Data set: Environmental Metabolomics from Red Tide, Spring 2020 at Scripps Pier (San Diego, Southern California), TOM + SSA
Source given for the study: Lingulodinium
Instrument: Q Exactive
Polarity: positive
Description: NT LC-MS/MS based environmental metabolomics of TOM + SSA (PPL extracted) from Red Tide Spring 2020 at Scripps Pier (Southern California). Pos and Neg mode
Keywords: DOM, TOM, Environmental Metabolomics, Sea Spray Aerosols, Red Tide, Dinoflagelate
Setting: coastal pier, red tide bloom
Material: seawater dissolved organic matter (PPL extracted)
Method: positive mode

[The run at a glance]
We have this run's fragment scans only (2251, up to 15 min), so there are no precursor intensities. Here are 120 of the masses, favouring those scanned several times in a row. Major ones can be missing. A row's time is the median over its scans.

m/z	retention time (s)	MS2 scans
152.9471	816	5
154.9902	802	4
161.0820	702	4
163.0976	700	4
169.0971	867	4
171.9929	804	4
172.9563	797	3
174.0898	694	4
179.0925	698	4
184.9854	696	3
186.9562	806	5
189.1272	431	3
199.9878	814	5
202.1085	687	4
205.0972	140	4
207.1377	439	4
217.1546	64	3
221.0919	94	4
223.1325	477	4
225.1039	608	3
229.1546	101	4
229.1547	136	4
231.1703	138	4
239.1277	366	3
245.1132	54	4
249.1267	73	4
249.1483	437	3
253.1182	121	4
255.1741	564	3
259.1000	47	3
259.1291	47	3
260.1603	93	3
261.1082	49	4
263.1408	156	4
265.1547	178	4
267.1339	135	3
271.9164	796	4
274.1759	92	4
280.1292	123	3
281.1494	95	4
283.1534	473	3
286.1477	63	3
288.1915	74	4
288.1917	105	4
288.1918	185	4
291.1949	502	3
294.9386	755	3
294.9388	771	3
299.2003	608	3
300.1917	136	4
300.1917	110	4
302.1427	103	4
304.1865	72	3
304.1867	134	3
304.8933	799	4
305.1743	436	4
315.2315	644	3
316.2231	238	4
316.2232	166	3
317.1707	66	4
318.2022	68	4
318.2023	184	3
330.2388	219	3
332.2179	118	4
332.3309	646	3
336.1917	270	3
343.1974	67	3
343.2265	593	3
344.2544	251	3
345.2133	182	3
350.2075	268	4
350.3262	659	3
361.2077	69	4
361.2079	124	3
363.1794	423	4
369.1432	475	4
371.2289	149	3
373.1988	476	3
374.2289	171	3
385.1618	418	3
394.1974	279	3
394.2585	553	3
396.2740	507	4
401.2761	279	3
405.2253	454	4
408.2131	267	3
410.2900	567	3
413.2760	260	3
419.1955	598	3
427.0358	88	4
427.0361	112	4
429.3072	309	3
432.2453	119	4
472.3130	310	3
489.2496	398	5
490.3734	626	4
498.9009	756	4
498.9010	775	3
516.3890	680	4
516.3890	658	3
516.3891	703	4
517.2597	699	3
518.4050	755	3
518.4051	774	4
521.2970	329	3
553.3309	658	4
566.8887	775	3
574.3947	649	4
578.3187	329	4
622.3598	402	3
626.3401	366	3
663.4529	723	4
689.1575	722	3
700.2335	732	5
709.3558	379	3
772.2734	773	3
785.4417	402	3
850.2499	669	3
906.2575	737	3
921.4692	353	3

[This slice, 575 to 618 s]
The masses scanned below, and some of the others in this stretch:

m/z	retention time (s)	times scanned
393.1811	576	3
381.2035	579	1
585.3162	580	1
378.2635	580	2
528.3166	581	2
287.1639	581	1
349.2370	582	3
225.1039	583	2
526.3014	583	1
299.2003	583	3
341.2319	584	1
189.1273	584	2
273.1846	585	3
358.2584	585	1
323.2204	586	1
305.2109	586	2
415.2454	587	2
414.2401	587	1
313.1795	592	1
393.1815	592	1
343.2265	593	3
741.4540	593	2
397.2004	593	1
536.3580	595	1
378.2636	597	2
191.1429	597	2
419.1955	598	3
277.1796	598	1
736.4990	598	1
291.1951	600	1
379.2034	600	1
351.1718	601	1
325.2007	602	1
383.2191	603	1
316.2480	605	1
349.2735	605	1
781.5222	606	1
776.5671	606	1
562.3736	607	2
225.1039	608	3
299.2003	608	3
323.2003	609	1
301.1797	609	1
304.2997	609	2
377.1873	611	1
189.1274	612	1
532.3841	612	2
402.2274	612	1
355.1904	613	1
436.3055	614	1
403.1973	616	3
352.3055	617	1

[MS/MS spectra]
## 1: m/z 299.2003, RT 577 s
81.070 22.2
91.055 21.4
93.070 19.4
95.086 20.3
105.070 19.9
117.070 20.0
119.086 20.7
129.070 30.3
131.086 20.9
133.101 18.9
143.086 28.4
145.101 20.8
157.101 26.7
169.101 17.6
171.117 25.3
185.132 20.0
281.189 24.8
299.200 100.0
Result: The ion is C20H27O2+. (p = 1.00).
Peak formulas, by exact mass: 299.200 C20H27O2+ (precursor) | 185.132 C14H17+ | 171.117 C13H15+ | 169.101 C13H13+ | 157.101 C12H13+ | 145.101 C11H13+ | 143.086 C11H11+ | 133.101 C10H13+ | 131.086 C10H11+ | 129.070 C10H9+ | 119.086 C9H11+ | 117.070 C9H9+ | 105.070 C8H9+ | 95.086 C7H11+ | 93.070 C7H9+ | 91.055 C7H7+ | 81.070 C6H9+

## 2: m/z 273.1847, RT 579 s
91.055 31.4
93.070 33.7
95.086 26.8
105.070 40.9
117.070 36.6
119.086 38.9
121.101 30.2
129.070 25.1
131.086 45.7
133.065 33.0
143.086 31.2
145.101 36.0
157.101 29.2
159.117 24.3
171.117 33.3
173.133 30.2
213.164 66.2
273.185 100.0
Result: The ion is C18H25O2+. (p = 1.00).
Peak formulas, by exact mass: 273.185 C18H25O2+ (precursor) | 213.164 C16H21+ (loss of C2H4O2) | 173.133 C13H17+ | 171.117 C13H15+ | 159.117 C12H15+ | 157.101 C12H13+ | 145.101 C11H13+ | 143.086 C11H11+ | 133.065 C9H9O+ | 131.086 C10H11+ | 129.070 C10H9+ | 121.101 C9H13+ | 119.086 C9H11+ | 117.070 C9H9+ | 105.070 C8H9+ | 95.086 C7H11+ | 93.070 C7H9+ | 91.055 C7H7+

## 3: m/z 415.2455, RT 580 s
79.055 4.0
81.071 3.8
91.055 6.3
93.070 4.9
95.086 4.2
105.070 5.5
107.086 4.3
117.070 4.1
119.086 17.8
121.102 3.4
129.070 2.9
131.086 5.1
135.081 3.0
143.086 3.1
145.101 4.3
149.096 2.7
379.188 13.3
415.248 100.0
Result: Ion C23H36NaO5+, likely [M+Na]+ of C23H36O5; structure open. (p = 0.82).
Peak formulas, by exact mass: 415.248 C23H36NaO5+ (precursor) | 149.096 C10H13O+ | 145.101 C11H13+ | 143.086 C11H11+ | 135.081 C9H11O+ | 131.086 C10H11+ | 129.070 C10H9+ | 121.102 C9H13+ | 119.086 C9H11+ | 117.070 C9H9+ | 107.086 C8H11+ | 105.070 C8H9+ | 95.086 C7H11+ | 93.070 C7H9+ | 91.055 C7H7+ | 81.071 C6H9+ | 79.055 C6H7+

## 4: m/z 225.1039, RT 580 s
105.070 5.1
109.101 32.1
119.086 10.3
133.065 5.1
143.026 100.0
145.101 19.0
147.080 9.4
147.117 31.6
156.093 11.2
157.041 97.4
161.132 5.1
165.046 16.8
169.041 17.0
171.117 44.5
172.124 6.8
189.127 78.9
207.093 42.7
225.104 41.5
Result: Ion C13H18ClO+, likely [M+H]+ of C13H17ClO; structure open. (p = 0.78).
Peak formulas, by exact mass: 225.104 C13H18ClO+ (precursor) | 207.093 C13H16Cl+ (loss of H2O) | 189.127 C13H17O+ (loss of HCl) | 171.117 C13H15+ | 169.041 C9H10ClO+ (loss of C4H8) | 165.046 C10H10Cl+ (loss of C3H8O) | 161.132 C12H17+ (loss of CHClO) | 157.041 C8H10ClO+ (loss of C5H8) | 147.117 C11H15+ (loss of C2H3ClO) | 147.080 C10H11O+ (loss of C3H7Cl) | 145.101 C11H13+ (loss of C2H5ClO) | 143.026 C7H8ClO+ (loss of C6H10) | 133.065 C9H9O+ (loss of C4H9Cl) | 119.086 C9H11+ | 109.101 C8H13+ | 105.070 C8H9+

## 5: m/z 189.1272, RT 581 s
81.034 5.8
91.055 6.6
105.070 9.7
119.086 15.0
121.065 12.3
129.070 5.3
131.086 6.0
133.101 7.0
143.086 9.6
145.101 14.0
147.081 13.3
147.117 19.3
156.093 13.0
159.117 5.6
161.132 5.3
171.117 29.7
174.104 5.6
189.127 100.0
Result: The ion is C13H17O+. (p = 1.00).
Peak formulas, by exact mass: 189.127 C13H17O+ (precursor) | 174.104 C12H14O+• | 171.117 C13H15+ (loss of H2O) | 161.132 C12H17+ (loss of CO) | 159.117 C12H15+ (loss of CH2O) | 156.093 C12H12+• | 147.117 C11H15+ (loss of C2H2O) | 147.081 C10H11O+ (loss of C3H6) | 145.101 C11H13+ (loss of C2H4O) | 143.086 C11H11+ (loss of C2H6O) | 133.101 C10H13+ (loss of C3H4O) | 131.086 C10H11+ (loss of C3H6O) | 129.070 C10H9+ (loss of C3H8O) | 121.065 C8H9O+ (loss of C5H8) | 119.086 C9H11+ (loss of C4H6O) | 105.070 C8H9+ (loss of C5H8O) | 91.055 C7H7+ (loss of C6H10O) | 81.034 C5H5O+

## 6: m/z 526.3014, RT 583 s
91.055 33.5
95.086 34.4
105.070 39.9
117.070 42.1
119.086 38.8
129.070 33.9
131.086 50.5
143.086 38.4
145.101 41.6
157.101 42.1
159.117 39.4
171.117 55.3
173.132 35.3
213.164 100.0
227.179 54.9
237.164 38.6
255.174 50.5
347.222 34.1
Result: Ion formula probably C27H44NO9+. (p = 0.79).
Peak formulas, by exact mass: 347.222 C21H31O4+ | 255.174 C18H23O+ | 237.164 C18H21+ | 227.179 C17H23+ | 213.164 C16H21+ | 173.132 C13H17+ | 171.117 C13H15+ | 159.117 C12H15+ | 157.101 C12H13+ | 145.101 C11H13+ | 143.086 C11H11+ | 131.086 C10H11+ | 129.070 C10H9+ | 119.086 C9H11+ | 117.070 C9H9+ | 105.070 C8H9+ | 95.086 C7H11+ | 91.055 C7H7+

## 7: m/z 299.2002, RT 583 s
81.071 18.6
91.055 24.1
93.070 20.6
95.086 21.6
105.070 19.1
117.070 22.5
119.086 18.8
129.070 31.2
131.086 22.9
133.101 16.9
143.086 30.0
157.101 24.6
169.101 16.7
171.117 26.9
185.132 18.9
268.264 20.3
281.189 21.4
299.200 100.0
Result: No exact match. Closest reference: FA 20:5;O ([M+H-H2O]+ 301.2162), shifted by -2.0157 (-H2). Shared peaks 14, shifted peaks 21. Ion formula C20H27O2+. Treat the relationship as a lead only.
Peak formulas, by exact mass: 299.200 C20H27O2+ (precursor) | 281.189 C20H25O+ (loss of H2O) | 185.132 C14H17+ | 171.117 C13H15+ | 169.101 C13H13+ | 157.101 C12H13+ | 143.086 C11H11+ | 133.101 C10H13+ | 131.086 C10H11+ | 129.070 C10H9+ | 119.086 C9H11+ | 117.070 C9H9+ | 105.070 C8H9+ | 95.086 C7H11+ | 93.070 C7H9+ | 91.055 C7H7+ | 81.071 C6H9+

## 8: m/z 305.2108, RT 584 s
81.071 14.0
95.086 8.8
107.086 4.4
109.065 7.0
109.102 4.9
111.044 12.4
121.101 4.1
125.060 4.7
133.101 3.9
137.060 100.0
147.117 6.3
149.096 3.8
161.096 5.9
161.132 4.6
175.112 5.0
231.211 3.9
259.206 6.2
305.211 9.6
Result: The ion is C19H29O3+. (p = 0.98).
Peak formulas, by exact mass: 305.211 C19H29O3+ (precursor) | 259.206 C18H27O+ (loss of CH2O2) | 175.112 C12H15O+ | 161.132 C12H17+ | 161.096 C11H13O+ | 147.117 C11H15+ | 137.060 C8H9O2+ | 125.060 C7H9O2+ | 121.101 C9H13+ | 111.044 C6H7O2+ | 109.102 C8H13+ | 109.065 C7H9O+ | 107.086 C8H11+ | 95.086 C7H11+ | 81.071 C6H9+

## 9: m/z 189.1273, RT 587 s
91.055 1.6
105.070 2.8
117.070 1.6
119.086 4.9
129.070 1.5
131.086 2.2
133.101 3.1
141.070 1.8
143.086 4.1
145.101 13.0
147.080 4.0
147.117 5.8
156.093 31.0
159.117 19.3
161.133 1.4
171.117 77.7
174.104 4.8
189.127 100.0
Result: The ion is C13H17O+. (p = 1.00).
Peak formulas, by exact mass: 189.127 C13H17O+ (precursor) | 171.117 C13H15+ (loss of H2O) | 159.117 C12H15+ (loss of CH2O) | 156.093 C12H12+• | 147.117 C11H15+ (loss of C2H2O) | 147.080 C10H11O+ (loss of C3H6) | 145.101 C11H13+ (loss of C2H4O) | 143.086 C11H11+ (loss of C2H6O) | 119.086 C9H11+ (loss of C4H6O)

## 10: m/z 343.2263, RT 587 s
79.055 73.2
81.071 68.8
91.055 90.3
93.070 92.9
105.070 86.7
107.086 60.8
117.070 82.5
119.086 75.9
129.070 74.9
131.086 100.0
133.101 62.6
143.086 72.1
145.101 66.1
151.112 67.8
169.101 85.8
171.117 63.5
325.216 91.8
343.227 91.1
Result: The ion is C22H31O3+. (p = 1.00).
Peak formulas, by exact mass: 343.227 C22H31O3+ (precursor) | 325.216 C22H29O2+ (loss of H2O) | 171.117 C13H15+ | 169.101 C13H13+ | 151.112 C10H15O+ | 145.101 C11H13+ | 143.086 C11H11+ | 133.101 C10H13+ | 131.086 C10H11+ | 129.070 C10H9+ | 119.086 C9H11+ | 117.070 C9H9+ | 107.086 C8H11+ | 105.070 C8H9+ | 93.070 C7H9+ | 91.055 C7H7+ | 81.071 C6H9+ | 79.055 C6H7+

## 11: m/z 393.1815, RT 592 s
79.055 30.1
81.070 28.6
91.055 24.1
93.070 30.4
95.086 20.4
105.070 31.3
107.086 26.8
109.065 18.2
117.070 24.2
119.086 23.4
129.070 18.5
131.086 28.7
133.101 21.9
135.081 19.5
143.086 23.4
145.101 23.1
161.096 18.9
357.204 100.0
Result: Ion formula probably C20H31ClNaO4+. A better scan would help confirm this. (p = 0.59).
Peak formulas, by exact mass: 357.204 C20H30NaO4+ (loss of HCl) | 161.096 C11H13O+ | 145.101 C11H13+ | 143.086 C11H11+ | 135.081 C9H11O+ | 133.101 C10H13+ | 131.086 C10H11+ | 129.070 C10H9+ | 119.086 C9H11+ | 117.070 C9H9+ | 109.065 C7H9O+ | 107.086 C8H11+ | 105.070 C8H9+ | 95.086 C7H11+ | 93.070 C7H9+ | 91.055 C7H7+ | 81.070 C6H9+ | 79.055 C6H7+

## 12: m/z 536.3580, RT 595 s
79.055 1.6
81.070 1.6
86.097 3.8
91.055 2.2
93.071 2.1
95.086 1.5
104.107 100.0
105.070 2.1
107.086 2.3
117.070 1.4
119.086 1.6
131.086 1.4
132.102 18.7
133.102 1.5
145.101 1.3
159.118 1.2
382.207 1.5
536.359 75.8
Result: Ranked ion formulas (unconfirmed): C30H50NO7+ 0.88. Under C30H50NO7+: peaks explained: 132.102 C6H14NO2+, 104.107 C5H14NO+. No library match.

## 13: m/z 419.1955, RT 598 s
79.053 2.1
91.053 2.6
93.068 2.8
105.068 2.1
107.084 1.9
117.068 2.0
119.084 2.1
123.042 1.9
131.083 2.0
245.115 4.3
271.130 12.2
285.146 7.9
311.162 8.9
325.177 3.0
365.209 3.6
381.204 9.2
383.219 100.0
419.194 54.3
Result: Neutral losses: HCl to 383.219. No confident formula. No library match.

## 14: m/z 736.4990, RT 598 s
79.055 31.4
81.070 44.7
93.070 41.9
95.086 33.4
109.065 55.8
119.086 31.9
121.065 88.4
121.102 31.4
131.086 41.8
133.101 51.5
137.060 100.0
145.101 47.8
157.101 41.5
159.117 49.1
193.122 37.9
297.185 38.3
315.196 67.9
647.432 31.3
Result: Ion formula probably C41H70NO10+. (p = 0.63).
Peak formulas, by exact mass: 647.432 C41H59O6+ | 315.196 C20H27O3+ | 297.185 C20H25O2+ | 193.122 C12H17O2+ | 159.117 C12H15+ | 157.101 C12H13+ | 145.101 C11H13+ | 137.060 C8H9O2+ | 133.101 C10H13+ | 131.086 C10H11+ | 121.102 C9H13+ | 121.065 C8H9O+ | 119.086 C9H11+ | 109.065 C7H9O+ | 95.086 C7H11+ | 93.070 C7H9+ | 81.070 C6H9+ | 79.055 C6H7+

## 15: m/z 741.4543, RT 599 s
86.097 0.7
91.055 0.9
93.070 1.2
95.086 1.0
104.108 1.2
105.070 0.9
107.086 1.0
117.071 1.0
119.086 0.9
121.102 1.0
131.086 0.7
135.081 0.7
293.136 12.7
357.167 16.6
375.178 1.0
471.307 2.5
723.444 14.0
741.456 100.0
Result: Neutral losses: H2O to 723.444. Low-mass fragments fit 107.086 C8H11+, 105.070 C8H9+, 104.108 C5H14NO+, 95.086 C7H11+, 93.070 C7H9+, 91.055 C7H7+. No confident formula. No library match.

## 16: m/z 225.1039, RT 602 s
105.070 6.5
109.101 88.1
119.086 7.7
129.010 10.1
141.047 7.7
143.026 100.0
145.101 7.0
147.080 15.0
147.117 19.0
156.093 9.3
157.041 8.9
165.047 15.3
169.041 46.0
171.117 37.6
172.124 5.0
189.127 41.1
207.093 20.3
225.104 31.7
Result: Ion C13H18ClO+, likely [M+H]+ of C13H17ClO; structure open. (p = 0.79).
Peak formulas, by exact mass: 225.104 C13H18ClO+ (precursor) | 207.093 C13H16Cl+ (loss of H2O) | 189.127 C13H17O+ (loss of HCl) | 171.117 C13H15+ | 169.041 C9H10ClO+ (loss of C4H8) | 165.047 C10H10Cl+ (loss of C3H8O) | 157.041 C8H10ClO+ (loss of C5H8) | 147.117 C11H15+ (loss of C2H3ClO) | 147.080 C10H11O+ (loss of C3H7Cl) | 145.101 C11H13+ (loss of C2H5ClO) | 143.026 C7H8ClO+ (loss of C6H10) | 141.047 C8H10Cl+ (loss of C5H8O) | 129.010 C6H6ClO+ (loss of C7H12) | 119.086 C9H11+ | 109.101 C8H13+ | 105.070 C8H9+

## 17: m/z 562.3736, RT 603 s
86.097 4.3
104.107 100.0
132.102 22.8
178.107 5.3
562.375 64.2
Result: Tentatively LDGCC 22:6, CCC=CCC=CCC=CCC=CCC=CCC=CCCC(=O)OCC(O)COC(OCC[N+](C)(C)C)C(=O)[O-] or a related isomer (C32H51NO7, [M+H]+). (p = 0.67). Class: Glycerolipids.
Peak formulas, by exact mass: 562.375 C32H52NO7+ (precursor) | 178.107 C7H16NO4+ | 132.102 C6H14NO2+ | 104.107 C5H14NO+ | 86.097 C5H12N+

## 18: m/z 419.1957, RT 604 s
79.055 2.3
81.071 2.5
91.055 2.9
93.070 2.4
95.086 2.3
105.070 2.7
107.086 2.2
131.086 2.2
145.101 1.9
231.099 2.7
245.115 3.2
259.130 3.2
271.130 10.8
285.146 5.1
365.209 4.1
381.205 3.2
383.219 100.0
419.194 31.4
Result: Ion C22H33ClNaO4+, likely [M+Na]+ of C22H33ClO4; structure open. (p = 0.83).
Peak formulas, by exact mass: 419.194 C22H33ClNaO4+ (precursor) | 383.219 C22H32NaO4+ (loss of HCl) | 285.146 C16H22NaO3+ | 271.130 C15H20NaO3+

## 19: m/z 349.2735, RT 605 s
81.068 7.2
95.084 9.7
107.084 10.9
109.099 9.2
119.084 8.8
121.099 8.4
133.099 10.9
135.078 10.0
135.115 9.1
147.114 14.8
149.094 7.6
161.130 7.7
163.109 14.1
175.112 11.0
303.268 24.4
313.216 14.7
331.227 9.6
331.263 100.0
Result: The ion is C22H37O3+. A better scan would help confirm this. (p = 0.98).
Peak formulas, by exact mass: 331.263 C22H35O2+ (loss of H2O) | 303.268 C21H35O+ (loss of CH2O2) | 175.112 C12H15O+
Structure candidates for C22H38O4 [M+H-H2O]+, most likely first: 0.11 7-[2-(3-hydroxydec-1-enyl)-5-oxocyclopentyl]heptanoic acid, CCCCCCCC(O)C=CC1CCC(=O)C1CCCCCCC(=O)O | 0.07 CCCCCC(O)C=CC1CCC(=O)C1CCCCC(C)(C)CC(=O)O | 0.82 none of these

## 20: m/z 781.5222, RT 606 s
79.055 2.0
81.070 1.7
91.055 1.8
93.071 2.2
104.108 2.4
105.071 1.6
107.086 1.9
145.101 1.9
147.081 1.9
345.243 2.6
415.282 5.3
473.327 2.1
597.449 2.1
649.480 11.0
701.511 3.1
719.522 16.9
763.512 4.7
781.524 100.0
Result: Neutral losses: H2O to 763.512, C5H8O4 to 649.480. Low-mass fragments fit 145.101 C11H13+, 107.086 C8H11+, 104.108 C5H14NO+, 81.070 C6H9+. No confident formula. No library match.

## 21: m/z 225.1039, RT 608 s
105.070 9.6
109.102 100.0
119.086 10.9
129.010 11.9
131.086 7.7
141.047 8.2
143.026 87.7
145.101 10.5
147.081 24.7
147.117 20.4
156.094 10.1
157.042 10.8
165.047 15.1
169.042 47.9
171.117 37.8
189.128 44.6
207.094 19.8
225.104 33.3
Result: Ion C13H18ClO+, likely [M+H]+ of C13H17ClO; structure open. (p = 0.79).
Peak formulas, by exact mass: 225.104 C13H18ClO+ (precursor) | 207.094 C13H16Cl+ (loss of H2O) | 189.128 C13H17O+ (loss of HCl) | 171.117 C13H15+ | 169.042 C9H10ClO+ (loss of C4H8) | 165.047 C10H10Cl+ (loss of C3H8O) | 157.042 C8H10ClO+ (loss of C5H8) | 147.117 C11H15+ (loss of C2H3ClO) | 147.081 C10H11O+ (loss of C3H7Cl) | 145.101 C11H13+ (loss of C2H5ClO) | 143.026 C7H8ClO+ (loss of C6H10) | 141.047 C8H10Cl+ (loss of C5H8O) | 131.086 C10H11+ (loss of C3H7ClO) | 129.010 C6H6ClO+ (loss of C7H12) | 119.086 C9H11+ | 109.102 C8H13+ | 105.070 C8H9+

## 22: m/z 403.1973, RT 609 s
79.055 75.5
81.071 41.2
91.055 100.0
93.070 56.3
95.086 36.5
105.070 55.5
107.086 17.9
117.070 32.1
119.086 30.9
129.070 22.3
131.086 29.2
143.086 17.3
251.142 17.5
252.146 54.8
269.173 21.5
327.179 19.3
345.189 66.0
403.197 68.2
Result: Low-mass fragments fit 143.086 C11H11+, 131.086 C10H11+, 129.070 C10H9+, 119.086 C9H11+, 117.070 C9H9+, 107.086 C8H11+, 105.070 C8H9+, 95.086 C7H11+, 93.070 C7H9+, 91.055 C7H7+, 81.071 C6H9+, 79.055 C6H7+. No confident formula. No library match.

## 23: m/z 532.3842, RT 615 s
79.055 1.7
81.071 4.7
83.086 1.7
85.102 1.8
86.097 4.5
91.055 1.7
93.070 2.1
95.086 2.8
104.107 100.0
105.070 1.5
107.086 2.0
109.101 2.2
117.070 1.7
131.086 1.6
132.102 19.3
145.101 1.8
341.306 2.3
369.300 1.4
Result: Low-mass fragments fit 132.102 C6H14NO2+, 104.107 C5H14NO+. Ranked ion formulas (unconfirmed): C28H54NO8+ 0.71. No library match.

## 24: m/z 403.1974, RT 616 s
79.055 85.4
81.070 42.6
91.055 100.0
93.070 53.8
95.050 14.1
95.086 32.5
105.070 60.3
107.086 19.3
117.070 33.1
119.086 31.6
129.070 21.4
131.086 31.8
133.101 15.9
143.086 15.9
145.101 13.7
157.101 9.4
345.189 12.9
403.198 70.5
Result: Low-mass fragments fit 157.101 C12H13+, 145.101 C11H13+, 143.086 C11H11+, 133.101 C10H13+, 131.086 C10H11+, 129.070 C10H9+, 119.086 C9H11+, 117.070 C9H9+, 107.086 C8H11+, 105.070 C8H9+, 95.086 C7H11+, 95.050 C6H7O+, 93.070 C7H9+, 91.055 C7H7+, 81.070 C6H9+, 79.055 C6H7+. Ranked ion formulas (unconfirmed): C20H27N4O5+ 0.50; C19H31O9+ 0.19. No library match.

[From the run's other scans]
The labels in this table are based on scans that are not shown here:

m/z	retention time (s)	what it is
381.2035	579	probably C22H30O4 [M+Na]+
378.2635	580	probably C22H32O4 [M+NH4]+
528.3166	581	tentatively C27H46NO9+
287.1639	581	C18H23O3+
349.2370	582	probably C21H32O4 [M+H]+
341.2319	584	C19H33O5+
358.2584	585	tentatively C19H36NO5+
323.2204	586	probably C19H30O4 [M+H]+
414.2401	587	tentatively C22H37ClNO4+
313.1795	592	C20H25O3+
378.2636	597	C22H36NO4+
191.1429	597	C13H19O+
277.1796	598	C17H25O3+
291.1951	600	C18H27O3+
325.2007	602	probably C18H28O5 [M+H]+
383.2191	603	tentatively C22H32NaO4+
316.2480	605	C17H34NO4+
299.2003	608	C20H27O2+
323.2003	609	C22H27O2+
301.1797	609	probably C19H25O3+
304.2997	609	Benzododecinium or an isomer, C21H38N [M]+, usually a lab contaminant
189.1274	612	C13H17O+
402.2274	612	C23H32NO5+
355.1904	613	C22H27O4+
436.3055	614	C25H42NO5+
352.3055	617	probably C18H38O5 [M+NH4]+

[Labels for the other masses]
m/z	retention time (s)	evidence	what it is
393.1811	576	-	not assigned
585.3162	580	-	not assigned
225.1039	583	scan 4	probably C13H17ClO [M+H]+
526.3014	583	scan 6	tentatively C27H44NO9+
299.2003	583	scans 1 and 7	C20H27O2+
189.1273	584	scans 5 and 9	C13H17O+
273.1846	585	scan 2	C18H25O2+
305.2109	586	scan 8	C19H29O3+
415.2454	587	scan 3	probably C23H36O5 [M+Na]+
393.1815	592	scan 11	tentatively C20H31ClNaO4+
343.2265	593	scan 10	C22H31O3+
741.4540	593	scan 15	not assigned
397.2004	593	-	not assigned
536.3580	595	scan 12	not assigned
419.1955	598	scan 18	probably C22H33ClO4 [M+Na]+
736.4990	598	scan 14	tentatively C41H70NO10+
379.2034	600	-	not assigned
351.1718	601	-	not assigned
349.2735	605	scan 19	probably C22H37O3+
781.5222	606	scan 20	not assigned
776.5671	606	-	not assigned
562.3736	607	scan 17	tentatively LDGCC 22:6 or an isomer, C32H51NO7 [M+H]+
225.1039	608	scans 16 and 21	probably C13H17ClO [M+H]+
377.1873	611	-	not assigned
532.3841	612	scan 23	not assigned
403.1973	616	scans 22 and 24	not assigned